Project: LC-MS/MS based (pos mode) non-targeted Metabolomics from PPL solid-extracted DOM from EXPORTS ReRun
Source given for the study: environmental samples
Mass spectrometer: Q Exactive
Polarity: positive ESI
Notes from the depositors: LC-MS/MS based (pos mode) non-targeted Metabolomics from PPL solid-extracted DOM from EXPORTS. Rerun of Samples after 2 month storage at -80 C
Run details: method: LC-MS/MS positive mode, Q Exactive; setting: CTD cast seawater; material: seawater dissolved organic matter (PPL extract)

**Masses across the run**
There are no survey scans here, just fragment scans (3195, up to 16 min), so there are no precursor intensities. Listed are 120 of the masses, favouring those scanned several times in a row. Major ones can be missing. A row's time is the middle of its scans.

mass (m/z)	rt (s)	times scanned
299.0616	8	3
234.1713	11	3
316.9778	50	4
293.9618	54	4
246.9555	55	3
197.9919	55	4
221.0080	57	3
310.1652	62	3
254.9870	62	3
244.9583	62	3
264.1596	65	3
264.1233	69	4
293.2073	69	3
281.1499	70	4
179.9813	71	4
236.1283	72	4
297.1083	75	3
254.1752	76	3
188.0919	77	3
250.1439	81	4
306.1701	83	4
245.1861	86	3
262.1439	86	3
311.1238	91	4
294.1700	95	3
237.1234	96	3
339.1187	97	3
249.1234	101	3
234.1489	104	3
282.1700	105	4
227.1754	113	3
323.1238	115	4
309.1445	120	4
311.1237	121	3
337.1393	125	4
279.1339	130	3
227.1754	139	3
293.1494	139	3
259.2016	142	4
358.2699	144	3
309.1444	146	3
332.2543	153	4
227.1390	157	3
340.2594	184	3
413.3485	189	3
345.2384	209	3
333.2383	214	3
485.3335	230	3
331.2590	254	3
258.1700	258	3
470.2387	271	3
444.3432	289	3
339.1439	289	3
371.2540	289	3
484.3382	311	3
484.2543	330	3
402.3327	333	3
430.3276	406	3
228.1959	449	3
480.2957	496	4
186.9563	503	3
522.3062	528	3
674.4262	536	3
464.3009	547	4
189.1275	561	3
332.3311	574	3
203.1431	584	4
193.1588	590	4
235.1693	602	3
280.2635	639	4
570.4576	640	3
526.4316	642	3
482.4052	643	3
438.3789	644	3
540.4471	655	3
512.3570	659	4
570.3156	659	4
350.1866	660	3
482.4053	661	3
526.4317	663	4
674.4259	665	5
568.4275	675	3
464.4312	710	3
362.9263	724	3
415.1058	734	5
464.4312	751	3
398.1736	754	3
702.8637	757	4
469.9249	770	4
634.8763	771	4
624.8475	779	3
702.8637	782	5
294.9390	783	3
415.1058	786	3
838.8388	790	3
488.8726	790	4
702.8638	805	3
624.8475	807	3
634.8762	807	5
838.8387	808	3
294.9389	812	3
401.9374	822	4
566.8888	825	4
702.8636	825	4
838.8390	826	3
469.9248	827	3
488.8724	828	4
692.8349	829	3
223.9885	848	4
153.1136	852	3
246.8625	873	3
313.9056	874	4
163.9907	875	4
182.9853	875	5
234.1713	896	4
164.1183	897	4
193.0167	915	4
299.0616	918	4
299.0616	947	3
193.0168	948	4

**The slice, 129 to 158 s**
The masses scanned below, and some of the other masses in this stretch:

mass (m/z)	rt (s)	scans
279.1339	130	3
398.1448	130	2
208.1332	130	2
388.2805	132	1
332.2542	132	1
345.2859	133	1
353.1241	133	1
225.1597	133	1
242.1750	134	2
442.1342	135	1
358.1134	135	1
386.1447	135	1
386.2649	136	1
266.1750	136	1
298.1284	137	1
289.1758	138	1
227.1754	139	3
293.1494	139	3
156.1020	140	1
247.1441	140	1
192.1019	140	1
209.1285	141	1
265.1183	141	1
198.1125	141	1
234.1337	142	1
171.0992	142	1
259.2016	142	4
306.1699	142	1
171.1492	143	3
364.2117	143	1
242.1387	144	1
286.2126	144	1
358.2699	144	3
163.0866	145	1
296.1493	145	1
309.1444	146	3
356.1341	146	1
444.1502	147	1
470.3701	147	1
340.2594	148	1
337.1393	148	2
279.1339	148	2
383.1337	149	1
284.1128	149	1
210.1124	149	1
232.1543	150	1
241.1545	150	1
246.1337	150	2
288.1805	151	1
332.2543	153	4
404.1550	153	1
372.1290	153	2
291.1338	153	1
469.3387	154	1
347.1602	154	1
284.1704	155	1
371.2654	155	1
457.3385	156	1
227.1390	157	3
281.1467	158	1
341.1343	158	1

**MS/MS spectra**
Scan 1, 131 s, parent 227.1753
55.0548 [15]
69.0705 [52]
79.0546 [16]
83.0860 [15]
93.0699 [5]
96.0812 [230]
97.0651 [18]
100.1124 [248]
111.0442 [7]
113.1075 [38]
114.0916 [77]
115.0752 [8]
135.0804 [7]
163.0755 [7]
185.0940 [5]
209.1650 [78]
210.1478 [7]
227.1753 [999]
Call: Composition C12H23N2O2+; not identified further. Confidence 0.99.
Peak formulas, by exact mass: 55.0548 = C4H7+ loss of C8H16N2O2; 69.0705 = C5H9+ loss of C7H14N2O2; 79.0546 = C6H7+ loss of C6H16N2O2; 83.0860 = C6H11+ loss of C6H12N2O2; 96.0812 = C6H10N+ loss of C6H13NO2; 97.0651 = C6H9O+ loss of C6H14N2O; 100.1124 = C6H14N+ loss of C6H9NO2; 113.1075 = C6H13N2+ loss of C6H10O2; 114.0916 = C6H12NO+ loss of C6H11NO; 209.1650 = C12H21N2O+ loss of H2O; 227.1753 = C12H23N2O2+ precursor

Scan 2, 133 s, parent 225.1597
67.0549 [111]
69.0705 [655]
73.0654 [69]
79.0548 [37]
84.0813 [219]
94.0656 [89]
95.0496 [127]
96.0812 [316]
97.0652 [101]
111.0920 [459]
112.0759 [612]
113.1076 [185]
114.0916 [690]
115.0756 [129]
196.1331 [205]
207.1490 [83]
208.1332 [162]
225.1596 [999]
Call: Composition C12H21N2O2+; not identified further. Confidence 0.98.
Peak formulas, by exact mass: 67.0549 = C5H7+ loss of C7H14N2O2; 69.0705 = C5H9+ loss of C7H12N2O2; 73.0654 = C4H9O+ loss of C8H12N2O; 79.0548 = C6H7+ loss of C6H14N2O2; 84.0813 = C5H10N+ loss of C7H11NO2; 94.0656 = C6H8N+ loss of C6H13NO2; 95.0496 = C6H7O+ loss of C6H14N2O; 96.0812 = C6H10N+ loss of C6H11NO2; 97.0652 = C6H9O+ loss of C6H12N2O; 111.0920 = C6H11N2+ loss of C6H10O2; 112.0759 = C6H10NO+ loss of C6H11NO; 113.1076 = C6H13N2+ loss of C6H8O2; 114.0916 = C6H12NO+ loss of C6H9NO; 115.0756 = C6H11O2+ loss of C6H10N2; 196.1331 = C11H18NO2+ loss of CH3N; 207.1490 = C12H19N2O+ loss of H2O; 208.1332 = C12H18NO2+ loss of NH3; 225.1596 = C12H21N2O2+ precursor

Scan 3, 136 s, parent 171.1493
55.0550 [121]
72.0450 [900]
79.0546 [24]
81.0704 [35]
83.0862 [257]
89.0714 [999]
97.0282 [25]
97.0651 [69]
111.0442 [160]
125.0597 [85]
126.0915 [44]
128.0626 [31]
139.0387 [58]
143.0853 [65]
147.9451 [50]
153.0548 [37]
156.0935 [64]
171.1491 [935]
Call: [M+H]+ of C9H18N2O; best candidate, uncertain: 3-Cyclohexyl-1,1-dimethylurea, CN(C)C(=O)NC1CCCCC1. Confidence 0.55.
Possible structures for C9H18N2O [M+H]+ (probability): 3-Cyclohexyl-1,1-dimethylurea, CN(C)C(=O)NC1CCCCC1, p=0.55; none of these, p=0.45
Peak formulas, by exact mass: 55.0550 = C4H7+ loss of C5H12N2O; 72.0450 = C3H6NO+ loss of C6H13N; 83.0862 = C6H11+ loss of C3H8N2O; 89.0714 = C3H9N2O+ loss of C6H10; 97.0651 = C6H9O+ loss of C3H10N2; 126.0915 = C7H12NO+ loss of C2H7N; 171.1491 = C9H19N2O+ precursor

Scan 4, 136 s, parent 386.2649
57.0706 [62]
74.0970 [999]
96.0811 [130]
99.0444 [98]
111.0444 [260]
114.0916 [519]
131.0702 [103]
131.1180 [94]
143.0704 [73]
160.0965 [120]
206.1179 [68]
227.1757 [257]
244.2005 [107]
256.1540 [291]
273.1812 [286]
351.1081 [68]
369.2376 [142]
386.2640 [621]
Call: C19H36N3O5+; most likely C19H35N3O5 as [M+H]+. No structure assigned. Confidence 0.73.
Peak formulas, by exact mass: 57.0706 = C4H9+; 74.0970 = C4H12N+; 96.0811 = C6H10N+; 99.0444 = C5H7O2+; 111.0444 = C6H7O2+; 114.0916 = C6H12NO+; 131.0702 = C6H11O3+; 131.1180 = C6H15N2O+; 143.0704 = C7H11O3+; 160.0965 = C7H14NO3+; 206.1179 = C12H16NO2+; 227.1757 = C12H23N2O2+ loss of C7H13NO3; 273.1812 = C13H25N2O4+ loss of C6H11NO; 386.2640 = C19H36N3O5+ precursor

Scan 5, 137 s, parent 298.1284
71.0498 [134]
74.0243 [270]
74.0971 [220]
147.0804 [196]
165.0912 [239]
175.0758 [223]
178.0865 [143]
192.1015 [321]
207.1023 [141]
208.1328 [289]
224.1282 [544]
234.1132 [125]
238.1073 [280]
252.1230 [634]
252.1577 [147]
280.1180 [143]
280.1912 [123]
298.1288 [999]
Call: C14H20NO6+; most likely C14H19NO6 as [M+H]+. No structure assigned. Confidence 0.93. Likely class: Carboxylic acids and derivatives.
Peak formulas, by exact mass: 71.0498 = C4H7O+; 74.0243 = C2H4NO2+; 74.0971 = C4H12N+; 147.0804 = C10H11O+ loss of C4H9NO5; 165.0912 = C10H13O2+ loss of C4H7NO4; 175.0758 = C11H11O2+ loss of C3H9NO4; 178.0865 = C10H12NO2+ loss of C4H8O4; 192.1015 = C11H14NO2+ loss of C3H6O4; 207.1023 = C12H15O3+ loss of C2H5NO3; 208.1328 = C12H18NO2+ loss of C2H2O4; 224.1282 = C12H18NO3+ loss of C2H2O3; 234.1132 = C13H16NO3+ loss of CH2O2 + H2O; 238.1073 = C12H16NO4+ loss of C2H4O2; 252.1230 = C13H18NO4+ loss of CH2O2; 280.1180 = C14H18NO5+ loss of H2O; 298.1288 = C14H20NO6+ precursor

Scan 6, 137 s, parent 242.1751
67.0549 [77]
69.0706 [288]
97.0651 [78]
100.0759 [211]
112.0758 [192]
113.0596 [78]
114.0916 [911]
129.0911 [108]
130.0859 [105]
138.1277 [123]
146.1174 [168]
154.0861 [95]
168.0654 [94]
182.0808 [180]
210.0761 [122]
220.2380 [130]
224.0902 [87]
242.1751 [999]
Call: C13H24NO3+; most likely C13H23NO3 as [M+H]+. No structure assigned. Confidence 0.75.
Peak formulas, by exact mass: 67.0549 = C5H7+ loss of C8H17NO3; 69.0706 = C5H9+ loss of C8H15NO3; 97.0651 = C6H9O+ loss of C7H15NO2; 100.0759 = C5H10NO+ loss of C8H14O2; 112.0758 = C6H10NO+ loss of C7H14O2; 113.0596 = C6H9O2+ loss of C7H15NO; 114.0916 = C6H12NO+ loss of C7H12O2; 129.0911 = C7H13O2+ loss of C6H11NO; 130.0859 = C6H12NO2+ loss of C7H12O; 138.1277 = C9H16N+ loss of C4H8O3; 146.1174 = C7H16NO2+ loss of C6H8O; 154.0861 = C8H12NO2+ loss of C5H12O; 242.1751 = C13H24NO3+ precursor

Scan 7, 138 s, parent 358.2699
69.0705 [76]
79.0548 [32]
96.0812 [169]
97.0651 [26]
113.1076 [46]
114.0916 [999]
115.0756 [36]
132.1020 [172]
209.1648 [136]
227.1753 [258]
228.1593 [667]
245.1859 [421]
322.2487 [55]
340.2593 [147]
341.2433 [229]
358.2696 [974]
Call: [M+H]+ of C18H35N3O4, probably 6-[6-(6-aminohexanoylamino)hexanoylamino]hexanoic acid, NCCCCCC(=O)NCCCCCC(=O)NCCCCCC(=O)O. Confidence 0.71.
Possible structures for C18H35N3O4 [M+H]+ (probability): 6-[6-(6-aminohexanoylamino)hexanoylamino]hexanoic acid, NCCCCCC(=O)NCCCCCC(=O)NCCCCCC(=O)O, p=0.71; none of these, p=0.29
Peak formulas, by exact mass: 69.0705 = C5H9+; 96.0812 = C6H10N+; 113.1076 = C6H13N2+; 114.0916 = C6H12NO+ from *C(=O)CCCCCN; 132.1020 = C6H14NO2+ from *NCCCCCC(=O)O; 209.1648 = C12H21N2O+ loss of C6H15NO3; 227.1753 = C12H23N2O2+ from *C(=O)CCCCCNC(=O)CCCCCN; 228.1593 = C12H22NO3+ from *CCCCCC(=O)NCCCCCC(=O)O; 245.1859 = C12H25N2O3+ from *NCCCCCC(=O)NCCCCCC(=O)O; 358.2696 = C18H36N3O4+ precursor

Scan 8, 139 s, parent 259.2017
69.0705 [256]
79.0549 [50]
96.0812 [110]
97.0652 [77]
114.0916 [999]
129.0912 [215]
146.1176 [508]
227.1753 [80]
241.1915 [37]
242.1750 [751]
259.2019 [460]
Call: C13H27N2O3+; most likely C13H26N2O3 as [M+H]+. No structure assigned. Confidence 0.99. Likely class: Fatty Acyls.
Possible structures for C13H26N2O3 [M+H]+ (probability): methyl 6-(6-aminohexanoylamino)hexanoate, COC(=O)CCCCCNC(=O)CCCCCN (in silico), p=0.14; none of these, p=0.86
Peak formulas, by exact mass: 69.0705 = C5H9+ loss of C8H18N2O3; 79.0549 = C6H7+; 96.0812 = C6H10N+ loss of C7H17NO3; 97.0652 = C6H9O+ loss of C7H18N2O2; 114.0916 = C6H12NO+ loss of C7H15NO2; 129.0912 = C7H13O2+ loss of C6H14N2O; 146.1176 = C7H16NO2+ loss of C6H11NO; 227.1753 = C12H23N2O2+ loss of CH4O; 242.1750 = C13H24NO3+ loss of NH3; 259.2019 = C13H27N2O3+ precursor

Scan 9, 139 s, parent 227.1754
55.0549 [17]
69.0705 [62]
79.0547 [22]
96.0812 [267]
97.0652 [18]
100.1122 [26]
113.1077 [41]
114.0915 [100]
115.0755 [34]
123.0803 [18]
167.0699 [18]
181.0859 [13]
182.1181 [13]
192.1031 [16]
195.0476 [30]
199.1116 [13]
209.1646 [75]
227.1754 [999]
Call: Composition C12H23N2O2+; not identified further. Confidence 0.99.
Peak formulas, by exact mass: 55.0549 = C4H7+ loss of C8H16N2O2; 69.0705 = C5H9+ loss of C7H14N2O2; 79.0547 = C6H7+ loss of C6H16N2O2; 96.0812 = C6H10N+ loss of C6H13NO2; 97.0652 = C6H9O+ loss of C6H14N2O; 100.1122 = C6H14N+ loss of C6H9NO2; 113.1077 = C6H13N2+ loss of C6H10O2; 114.0915 = C6H12NO+ loss of C6H11NO; 115.0755 = C6H11O2+ loss of C6H12N2; 123.0803 = C8H11O+ loss of C4H12N2O; 182.1181 = C10H16NO2+ loss of C2H7N; 209.1646 = C12H21N2O+ loss of H2O; 227.1754 = C12H23N2O2+ precursor

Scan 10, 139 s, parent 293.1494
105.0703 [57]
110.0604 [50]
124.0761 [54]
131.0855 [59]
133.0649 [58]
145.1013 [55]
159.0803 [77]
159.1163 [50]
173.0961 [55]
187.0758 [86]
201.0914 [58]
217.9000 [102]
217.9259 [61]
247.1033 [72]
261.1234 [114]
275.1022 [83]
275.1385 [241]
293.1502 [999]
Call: C15H21N2O4+; most likely C15H20N2O4 as [M+H]+. No structure assigned. Confidence 0.79.
Peak formulas, by exact mass: 105.0703 = C8H9+ loss of C7H12N2O4; 110.0604 = C6H8NO+ loss of C9H13NO3; 124.0761 = C7H10NO+ loss of C8H11NO3; 131.0855 = C10H11+ loss of C5H10N2O4; 133.0649 = C9H9O+ loss of C6H12N2O3; 145.1013 = C11H13+ loss of C4H8N2O4; 159.0803 = C11H11O+ loss of C4H10N2O3; 173.0961 = C12H13O+ loss of C3H8N2O3; 187.0758 = C12H11O2+ loss of C3H10N2O2; 201.0914 = C13H13O2+ loss of C2H8N2O2; 261.1234 = C14H17N2O3+ loss of CH4O; 293.1502 = C15H21N2O4+ precursor

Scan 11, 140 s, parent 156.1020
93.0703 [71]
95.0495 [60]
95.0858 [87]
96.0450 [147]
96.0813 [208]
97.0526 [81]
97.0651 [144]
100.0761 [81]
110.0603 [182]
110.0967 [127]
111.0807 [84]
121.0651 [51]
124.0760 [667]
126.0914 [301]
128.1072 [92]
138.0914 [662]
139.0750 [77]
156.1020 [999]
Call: Composition C8H14NO2+; not identified further. Confidence 1.00.
Peak formulas, by exact mass: 93.0703 = C7H9+ loss of CH5NO2; 95.0495 = C6H7O+ loss of C2H7NO; 95.0858 = C7H11+ loss of CH3NO2; 96.0450 = C5H6NO+ loss of C3H8O; 96.0813 = C6H10N+ loss of C2H4O2; 97.0651 = C6H9O+ loss of C2H5NO; 100.0761 = C5H10NO+ loss of C3H4O; 110.0603 = C6H8NO+ loss of C2H6O; 110.0967 = C7H12N+ loss of CH2O2; 111.0807 = C7H11O+ loss of CH3NO; 121.0651 = C8H9O+ loss of H2O + NH3; 124.0760 = C7H10NO+ loss of CH4O; 126.0914 = C7H12NO+ loss of CH2O; 128.1072 = C7H14NO+ loss of CO; 138.0914 = C8H12NO+ loss of H2O; 139.0750 = C8H11O2+ loss of NH3; 156.1020 = C8H14NO2+ precursor

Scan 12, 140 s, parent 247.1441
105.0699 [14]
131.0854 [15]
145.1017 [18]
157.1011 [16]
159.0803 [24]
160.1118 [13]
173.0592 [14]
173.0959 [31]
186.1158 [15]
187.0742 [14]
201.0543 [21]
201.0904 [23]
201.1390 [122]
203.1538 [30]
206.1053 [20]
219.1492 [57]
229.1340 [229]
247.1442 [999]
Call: Composition C14H19N2O2+; not identified further. Confidence 0.98.
Peak formulas, by exact mass: 105.0699 = C8H9+ loss of C6H10N2O2; 131.0854 = C10H11+ loss of C4H8N2O2; 145.1017 = C11H13+ loss of C3H6N2O2; 157.1011 = C12H13+ loss of C2H6N2O2; 159.0803 = C11H11O+ loss of C3H8N2O; 160.1118 = C11H14N+ loss of C3H5NO2; 173.0959 = C12H13O+ loss of C2H6N2O; 201.1390 = C13H17N2+ loss of CH2O2; 219.1492 = C13H19N2O+ loss of CO; 229.1340 = C14H17N2O+ loss of H2O; 247.1442 = C14H19N2O2+ precursor

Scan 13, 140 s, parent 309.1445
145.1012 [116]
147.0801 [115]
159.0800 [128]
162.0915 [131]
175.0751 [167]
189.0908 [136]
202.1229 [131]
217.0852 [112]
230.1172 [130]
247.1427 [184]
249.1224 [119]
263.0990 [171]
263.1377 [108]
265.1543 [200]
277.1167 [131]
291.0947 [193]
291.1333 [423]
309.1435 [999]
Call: Losses from the precursor: CO2 to 265.1543. By mass alone: 162.0915 C10H12NO+, 145.1012 C11H13+.

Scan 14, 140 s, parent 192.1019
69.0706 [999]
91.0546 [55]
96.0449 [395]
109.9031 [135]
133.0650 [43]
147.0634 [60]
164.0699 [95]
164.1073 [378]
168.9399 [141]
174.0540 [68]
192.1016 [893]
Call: Composition C11H14NO2+; not identified further. Confidence 0.99.
Peak formulas, by exact mass: 69.0706 = C5H9+ loss of C6H5NO2; 91.0546 = C7H7+ loss of C4H7NO2; 96.0449 = C5H6NO+ loss of C6H8O; 133.0650 = C9H9O+ loss of C2H5NO; 164.1073 = C10H14NO+ loss of CO; 192.1016 = C11H14NO2+ precursor

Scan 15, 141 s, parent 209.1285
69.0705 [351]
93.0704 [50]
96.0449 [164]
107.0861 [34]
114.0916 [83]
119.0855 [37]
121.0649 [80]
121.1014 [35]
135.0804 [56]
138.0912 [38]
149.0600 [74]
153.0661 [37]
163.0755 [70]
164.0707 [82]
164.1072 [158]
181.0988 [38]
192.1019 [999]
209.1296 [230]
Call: Composition C11H17N2O2+; not identified further. Confidence 0.97.
Peak formulas, by exact mass: 69.0705 = C5H9+ loss of C6H8N2O2; 93.0704 = C7H9+ loss of C4H8N2O2; 96.0449 = C5H6NO+ loss of C6H11NO; 114.0916 = C6H12NO+ loss of C5H5NO; 121.0649 = C8H9O+ loss of C3H8N2O; 135.0804 = C9H11O+ loss of C2H6N2O; 149.0600 = C9H9O2+ loss of C2H8N2; 163.0755 = C10H11O2+ loss of CH6N2; 164.0707 = C9H10NO2+ loss of C2H7N; 164.1072 = C10H14NO+ loss of CH3NO; 192.1019 = C11H14NO2+ loss of NH3; 209.1296 = C11H17N2O2+ precursor

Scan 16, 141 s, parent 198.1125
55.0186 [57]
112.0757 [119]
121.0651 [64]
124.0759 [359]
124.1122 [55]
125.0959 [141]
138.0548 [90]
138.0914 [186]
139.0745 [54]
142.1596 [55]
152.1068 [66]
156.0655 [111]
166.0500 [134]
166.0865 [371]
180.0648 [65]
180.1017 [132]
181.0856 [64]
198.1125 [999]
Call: Composition C10H16NO3+; not identified further. This scan alone may not settle the call. Confidence 0.98.
Peak formulas, by exact mass: 55.0186 = C3H3O+ loss of C7H13NO2; 112.0757 = C6H10NO+ loss of C4H6O2; 121.0651 = C8H9O+ loss of C2H7NO2; 124.0759 = C7H10NO+ loss of C3H6O2; 124.1122 = C8H14N+ loss of C2H2O3; 125.0959 = C8H13O+ loss of C2H3NO2; 138.0548 = C7H8NO2+ loss of C3H8O; 138.0914 = C8H12NO+ loss of C2H4O2; 152.1068 = C9H14NO+ loss of CH2O2; 156.0655 = C7H10NO3+ loss of C3H6; 166.0865 = C9H12NO2+ loss of CH4O; 180.1017 = C10H14NO2+ loss of H2O; 181.0856 = C10H13O3+ loss of NH3; 198.1125 = C10H16NO3+ precursor

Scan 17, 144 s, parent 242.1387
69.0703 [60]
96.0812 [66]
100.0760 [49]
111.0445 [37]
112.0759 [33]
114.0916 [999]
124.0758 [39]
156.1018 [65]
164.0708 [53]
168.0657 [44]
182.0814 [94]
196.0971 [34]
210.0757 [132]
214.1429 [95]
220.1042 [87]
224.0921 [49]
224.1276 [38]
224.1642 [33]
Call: Composition C12H20NO4+; not identified further. Confidence 1.00.
Possible structures (probability): 6-(5-carboxypentylamino)-6-oxohexanoic acid, O=C(O)CCCCCNC(=O)CCCCC(=O)O as [M+H-H2O]+, p=0.17; 6-(2,7-dioxoazepan-1-yl)hexanoic acid, O=C(O)CCCCCN1C(=O)CCCCC1=O as [M+H]+, p=0.05; none of these, p=0.78
Peak formulas, by exact mass: 69.0703 = C5H9+ loss of C7H11NO4; 96.0812 = C6H10N+ loss of C6H10O4; 100.0760 = C5H10NO+ loss of C7H10O3; 114.0916 = C6H12NO+ loss of C6H8O3; 156.1018 = C8H14NO2+ loss of C4H6O2; 164.0708 = C9H10NO2+; 168.0657 = C8H10NO3+ loss of C4H10O; 182.0814 = C9H12NO3+ loss of C3H8O

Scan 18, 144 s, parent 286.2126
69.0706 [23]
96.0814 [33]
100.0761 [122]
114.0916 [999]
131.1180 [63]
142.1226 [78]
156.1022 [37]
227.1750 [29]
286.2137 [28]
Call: C14H28N3O3+; most likely C14H27N3O3 as [M+H]+. No structure assigned. Confidence 0.91. Likely class: Carboximidic acids and derivatives.
Possible structures for C14H27N3O3 [M+H]+ (probability): 6-acetamido-N-(4-acetamidobutyl)hexanamide, CC(=O)NCCCCCC(=O)NCCCCNC(C)=O, p=0.41; none of these, p=0.59
Peak formulas, by exact mass: 100.0761 = C5H10NO+ loss of C9H18N2O2; 114.0916 = C6H12NO+ loss of C8H16N2O2; 131.1180 = C6H15N2O+ loss of C8H13NO2; 142.1226 = C8H16NO+ loss of C6H12N2O2; 286.2137 = C14H28N3O3+ precursor

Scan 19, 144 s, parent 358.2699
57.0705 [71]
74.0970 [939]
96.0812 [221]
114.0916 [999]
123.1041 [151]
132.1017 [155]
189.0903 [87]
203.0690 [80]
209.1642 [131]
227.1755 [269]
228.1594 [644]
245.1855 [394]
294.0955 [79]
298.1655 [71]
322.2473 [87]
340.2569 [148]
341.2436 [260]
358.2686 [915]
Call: Losses from the precursor: NH3 to 341.2436. By mass alone: 114.0916 C6H12NO+, 96.0812 C6H10N+, 74.0970 C4H12N+, 57.0705 C4H9+.

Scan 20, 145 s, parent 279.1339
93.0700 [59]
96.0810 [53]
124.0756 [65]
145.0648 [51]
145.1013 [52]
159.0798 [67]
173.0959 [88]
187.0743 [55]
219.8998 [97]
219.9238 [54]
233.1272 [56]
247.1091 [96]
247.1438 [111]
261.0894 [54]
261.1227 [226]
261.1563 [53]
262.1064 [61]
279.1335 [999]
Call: Ion formula probably C14H19N2O4+. This scan alone may not settle the call.

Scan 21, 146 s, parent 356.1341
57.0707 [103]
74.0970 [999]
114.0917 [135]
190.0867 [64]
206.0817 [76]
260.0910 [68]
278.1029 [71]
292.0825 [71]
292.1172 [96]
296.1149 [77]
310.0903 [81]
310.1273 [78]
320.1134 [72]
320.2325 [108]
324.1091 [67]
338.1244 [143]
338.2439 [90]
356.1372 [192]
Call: C16H22NO8+; most likely C16H21NO8 as [M+H]+. No structure assigned. This scan alone may not settle the call. Confidence 0.72.
Peak formulas, by exact mass: 57.0707 = C4H9+; 74.0970 = C4H12N+; 114.0917 = C6H12NO+; 190.0867 = C11H12NO2+ loss of C5H10O6; 206.0817 = C11H12NO3+ loss of C5H10O5; 278.1029 = C14H16NO5+ loss of C2H6O3; 292.0825 = C14H14NO6+; 320.1134 = C16H18NO6+ loss of 2 H2O; 324.1091 = C15H18NO7+ loss of CH4O; 338.1244 = C16H20NO7+ loss of H2O; 356.1372 = C16H22NO8+ precursor

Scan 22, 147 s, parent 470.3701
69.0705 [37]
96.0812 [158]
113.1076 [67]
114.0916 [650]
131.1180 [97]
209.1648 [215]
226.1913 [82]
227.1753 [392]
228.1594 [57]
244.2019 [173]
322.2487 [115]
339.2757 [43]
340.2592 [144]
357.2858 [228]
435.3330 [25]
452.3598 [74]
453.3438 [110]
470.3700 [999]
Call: Composition C24H48N5O4+; not identified further. Confidence 0.99. Likely class: Carboxylic acids and derivatives.
Peak formulas, by exact mass: 69.0705 = C5H9+; 96.0812 = C6H10N+; 113.1076 = C6H13N2+; 114.0916 = C6H12NO+; 131.1180 = C6H15N2O+; 209.1648 = C12H21N2O+; 226.1913 = C12H24N3O+; 227.1753 = C12H23N2O2+; 228.1594 = C12H22NO3+; 244.2019 = C12H26N3O2+; 339.2757 = C18H35N4O2+ loss of C6H13NO2; 452.3598 = C24H46N5O3+ loss of H2O; 453.3438 = C24H45N4O4+ loss of NH3; 470.3700 = C24H48N5O4+ precursor

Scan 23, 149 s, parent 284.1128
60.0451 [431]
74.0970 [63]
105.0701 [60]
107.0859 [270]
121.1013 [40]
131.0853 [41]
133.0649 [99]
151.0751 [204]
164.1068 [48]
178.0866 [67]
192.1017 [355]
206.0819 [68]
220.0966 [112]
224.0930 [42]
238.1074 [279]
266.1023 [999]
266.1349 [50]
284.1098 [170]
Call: C13H18NO6+; most likely C13H17NO6 as [M+H]+. No structure assigned. Confidence 0.97.
Peak formulas, by exact mass: 60.0451 = C2H6NO+; 74.0970 = C4H12N+; 105.0701 = C8H9+ loss of C5H9NO6; 107.0859 = C8H11+ loss of C5H7NO6; 131.0853 = C10H11+ loss of C3H7NO6; 133.0649 = C9H9O+ loss of C4H9NO5; 151.0751 = C9H11O2+ loss of C4H7NO4; 164.1068 = C10H14NO+ loss of C3H4O5; 178.0866 = C10H12NO2+ loss of C3H6O4; 192.1017 = C11H14NO2+ loss of C2H4O4; 206.0819 = C11H12NO3+ loss of C2H6O3; 220.0966 = C12H14NO3+ loss of CH2O2 + H2O; 224.0930 = C11H14NO4+ loss of C2H4O2; 238.1074 = C12H16NO4+ loss of CH2O2; 266.1023 = C13H16NO5+ loss of H2O

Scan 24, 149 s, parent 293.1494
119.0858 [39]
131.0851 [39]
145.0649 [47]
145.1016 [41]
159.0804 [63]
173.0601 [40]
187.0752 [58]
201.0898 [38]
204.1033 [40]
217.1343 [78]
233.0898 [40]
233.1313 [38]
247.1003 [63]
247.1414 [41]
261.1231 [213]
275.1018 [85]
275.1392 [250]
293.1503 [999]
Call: C15H21N2O4+; most likely C15H20N2O4 as [M+H]+. No structure assigned. Confidence 0.78.
Peak formulas, by exact mass: 119.0858 = C9H11+ loss of C6H10N2O4; 131.0851 = C10H11+ loss of C5H10N2O4; 145.0649 = C10H9O+ loss of C5H12N2O3; 145.1016 = C11H13+ loss of C4H8N2O4; 159.0804 = C11H11O+ loss of C4H10N2O3; 173.0601 = C11H9O2+ loss of C4H12N2O2; 187.0752 = C12H11O2+ loss of C3H10N2O2; 204.1033 = C12H14NO2+ loss of C3H7NO2; 217.1343 = C13H17N2O+ loss of C2H4O3; 275.1392 = C15H19N2O3+ loss of H2O; 293.1503 = C15H21N2O4+ precursor

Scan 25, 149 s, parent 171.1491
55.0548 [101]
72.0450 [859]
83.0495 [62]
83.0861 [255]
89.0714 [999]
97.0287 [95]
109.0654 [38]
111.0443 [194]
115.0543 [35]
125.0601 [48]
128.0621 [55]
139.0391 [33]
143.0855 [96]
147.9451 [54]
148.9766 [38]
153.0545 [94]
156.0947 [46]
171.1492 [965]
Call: [M+H]+ of C9H18N2O; best candidate, uncertain: 3-Cyclohexyl-1,1-dimethylurea, CN(C)C(=O)NC1CCCCC1. Confidence 0.51.
Possible structures for C9H18N2O [M+H]+ (probability): 3-Cyclohexyl-1,1-dimethylurea, CN(C)C(=O)NC1CCCCC1, p=0.51; none of these, p=0.49
Peak formulas, by exact mass: 55.0548 = C4H7+ loss of C5H12N2O; 72.0450 = C3H6NO+ loss of C6H13N; 83.0495 = C5H7O+ loss of C4H12N2; 83.0861 = C6H11+ loss of C3H8N2O; 89.0714 = C3H9N2O+ loss of C6H10; 171.1492 = C9H19N2O+ precursor

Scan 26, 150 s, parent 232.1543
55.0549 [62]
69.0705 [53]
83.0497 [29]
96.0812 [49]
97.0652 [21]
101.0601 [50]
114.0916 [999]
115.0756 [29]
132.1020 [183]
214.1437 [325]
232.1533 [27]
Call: Composition C11H22NO4+; not identified further. Confidence 1.00.
Peak formulas, by exact mass: 55.0549 = C4H7+ loss of C7H15NO4; 69.0705 = C5H9+ loss of C6H13NO4; 96.0812 = C6H10N+ loss of C5H12O4; 101.0601 = C5H9O2+ loss of C6H13NO2; 114.0916 = C6H12NO+ loss of C5H10O3; 132.1020 = C6H14NO2+ loss of C5H8O2; 214.1437 = C11H20NO3+ loss of H2O; 232.1533 = C11H22NO4+ precursor

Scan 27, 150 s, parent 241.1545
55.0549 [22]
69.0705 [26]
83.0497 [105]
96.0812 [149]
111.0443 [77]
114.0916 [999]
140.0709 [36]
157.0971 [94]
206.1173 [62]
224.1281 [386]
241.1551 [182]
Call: Composition C12H21N2O3+; not identified further. Confidence 1.00.
Peak formulas, by exact mass: 83.0497 = C5H7O+ loss of C7H14N2O2; 96.0812 = C6H10N+ loss of C6H11NO3; 111.0443 = C6H7O2+ loss of C6H14N2O; 114.0916 = C6H12NO+ loss of C6H9NO2; 157.0971 = C7H13N2O2+ loss of C5H8O; 206.1173 = C12H16NO2+ loss of H2O + NH3; 224.1281 = C12H18NO3+ loss of NH3; 241.1551 = C12H21N2O3+ precursor

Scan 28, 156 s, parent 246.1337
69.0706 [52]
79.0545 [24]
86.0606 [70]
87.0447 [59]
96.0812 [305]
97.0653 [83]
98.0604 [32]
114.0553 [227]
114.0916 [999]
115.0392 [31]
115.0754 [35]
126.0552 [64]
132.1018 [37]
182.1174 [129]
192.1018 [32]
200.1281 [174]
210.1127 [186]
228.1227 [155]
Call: C11H20NO5+; most likely C11H19NO5 as [M+H]+. No structure assigned. Confidence 1.00. Likely class: Fatty Acyls.
Possible structures for C11H19NO5 [M+H]+ (probability): 6-(4-carboxybutanoylamino)hexanoic acid, O=C(O)CCCCCNC(=O)CCCC(=O)O (in silico), p=0.19; none of these, p=0.81
Peak formulas, by exact mass: 69.0706 = C5H9+ loss of C6H11NO5; 86.0606 = C4H8NO+ loss of C7H12O4; 87.0447 = C4H7O2+ loss of C7H13NO3; 96.0812 = C6H10N+ loss of C5H10O5; 97.0653 = C6H9O+ loss of C5H11NO4; 114.0553 = C5H8NO2+ loss of C6H12O3; 114.0916 = C6H12NO+ loss of C5H8O4; 126.0552 = C6H8NO2+ loss of C5H12O3; 182.1174 = C10H16NO2+ loss of CH2O2 + H2O; 200.1281 = C10H18NO3+ loss of CH2O2; 210.1127 = C11H16NO3+ loss of 2 H2O

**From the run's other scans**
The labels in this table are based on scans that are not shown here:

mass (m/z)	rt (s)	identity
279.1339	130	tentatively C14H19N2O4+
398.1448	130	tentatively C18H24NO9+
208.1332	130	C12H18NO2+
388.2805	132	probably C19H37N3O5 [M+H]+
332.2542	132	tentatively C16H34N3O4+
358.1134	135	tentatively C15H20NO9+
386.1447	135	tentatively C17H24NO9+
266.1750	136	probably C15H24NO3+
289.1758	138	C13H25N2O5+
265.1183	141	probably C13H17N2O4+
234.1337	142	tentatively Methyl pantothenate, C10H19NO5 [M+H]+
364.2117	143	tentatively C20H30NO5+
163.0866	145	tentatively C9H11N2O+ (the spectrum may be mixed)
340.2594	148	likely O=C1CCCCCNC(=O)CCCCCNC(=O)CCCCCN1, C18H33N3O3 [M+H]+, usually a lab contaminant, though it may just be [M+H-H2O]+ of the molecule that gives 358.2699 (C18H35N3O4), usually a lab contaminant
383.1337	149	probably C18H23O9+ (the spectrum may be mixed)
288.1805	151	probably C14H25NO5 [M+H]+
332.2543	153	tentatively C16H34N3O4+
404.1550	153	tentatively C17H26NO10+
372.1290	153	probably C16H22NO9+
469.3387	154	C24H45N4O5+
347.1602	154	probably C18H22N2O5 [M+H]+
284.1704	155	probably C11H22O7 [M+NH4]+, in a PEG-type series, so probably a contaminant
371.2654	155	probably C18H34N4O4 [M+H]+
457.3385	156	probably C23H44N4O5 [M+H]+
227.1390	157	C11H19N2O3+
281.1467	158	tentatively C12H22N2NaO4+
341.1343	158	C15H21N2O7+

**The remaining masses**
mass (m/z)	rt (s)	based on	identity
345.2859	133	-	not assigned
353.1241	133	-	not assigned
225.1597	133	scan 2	C12H21N2O2+
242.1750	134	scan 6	probably C13H23NO3 [M+H]+
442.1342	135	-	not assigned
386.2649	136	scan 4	probably C19H35N3O5 [M+H]+
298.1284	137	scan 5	probably C14H19NO6 [M+H]+
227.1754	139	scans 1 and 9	C12H23N2O2+
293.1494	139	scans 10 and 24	probably C15H20N2O4 [M+H]+
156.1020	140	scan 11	C8H14NO2+
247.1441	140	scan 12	C14H19N2O2+
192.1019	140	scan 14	C11H14NO2+
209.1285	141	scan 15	C11H17N2O2+
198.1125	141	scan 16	probably C10H16NO3+
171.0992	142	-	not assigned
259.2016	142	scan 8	probably C13H26N2O3 [M+H]+
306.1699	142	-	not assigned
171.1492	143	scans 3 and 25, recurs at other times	tentatively 3-Cyclohexyl-1,1-dimethylurea, C9H18N2O [M+H]+ (perhaps background, or a peak's tail)
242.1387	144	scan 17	C12H20NO4+
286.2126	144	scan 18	probably C14H27N3O3 [M+H]+
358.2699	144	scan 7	likely 6-[6-(6-aminohexanoylamino)hexanoylamino]hexanoic acid, C18H35N3O4 [M+H]+, usually a lab contaminant
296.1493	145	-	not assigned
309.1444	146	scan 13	not assigned
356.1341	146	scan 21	probably C16H21NO8 [M+H]+
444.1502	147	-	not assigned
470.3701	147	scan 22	C24H48N5O4+
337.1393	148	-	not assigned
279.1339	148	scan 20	tentatively C14H19N2O4+
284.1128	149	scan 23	probably C13H17NO6 [M+H]+
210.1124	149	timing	probably [M+H-2H2O]+ of the molecule that gives 246.1337 (C11H19NO5)
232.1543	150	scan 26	C11H22NO4+
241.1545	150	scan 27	C12H21N2O3+
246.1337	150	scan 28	probably C11H19NO5 [M+H]+
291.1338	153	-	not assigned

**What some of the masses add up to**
- At 150 s, 2 masses probably come from one molecule, C11H19NO5: 246.1337 [M+H]+ and 210.1124 [M+H-2H2O]+.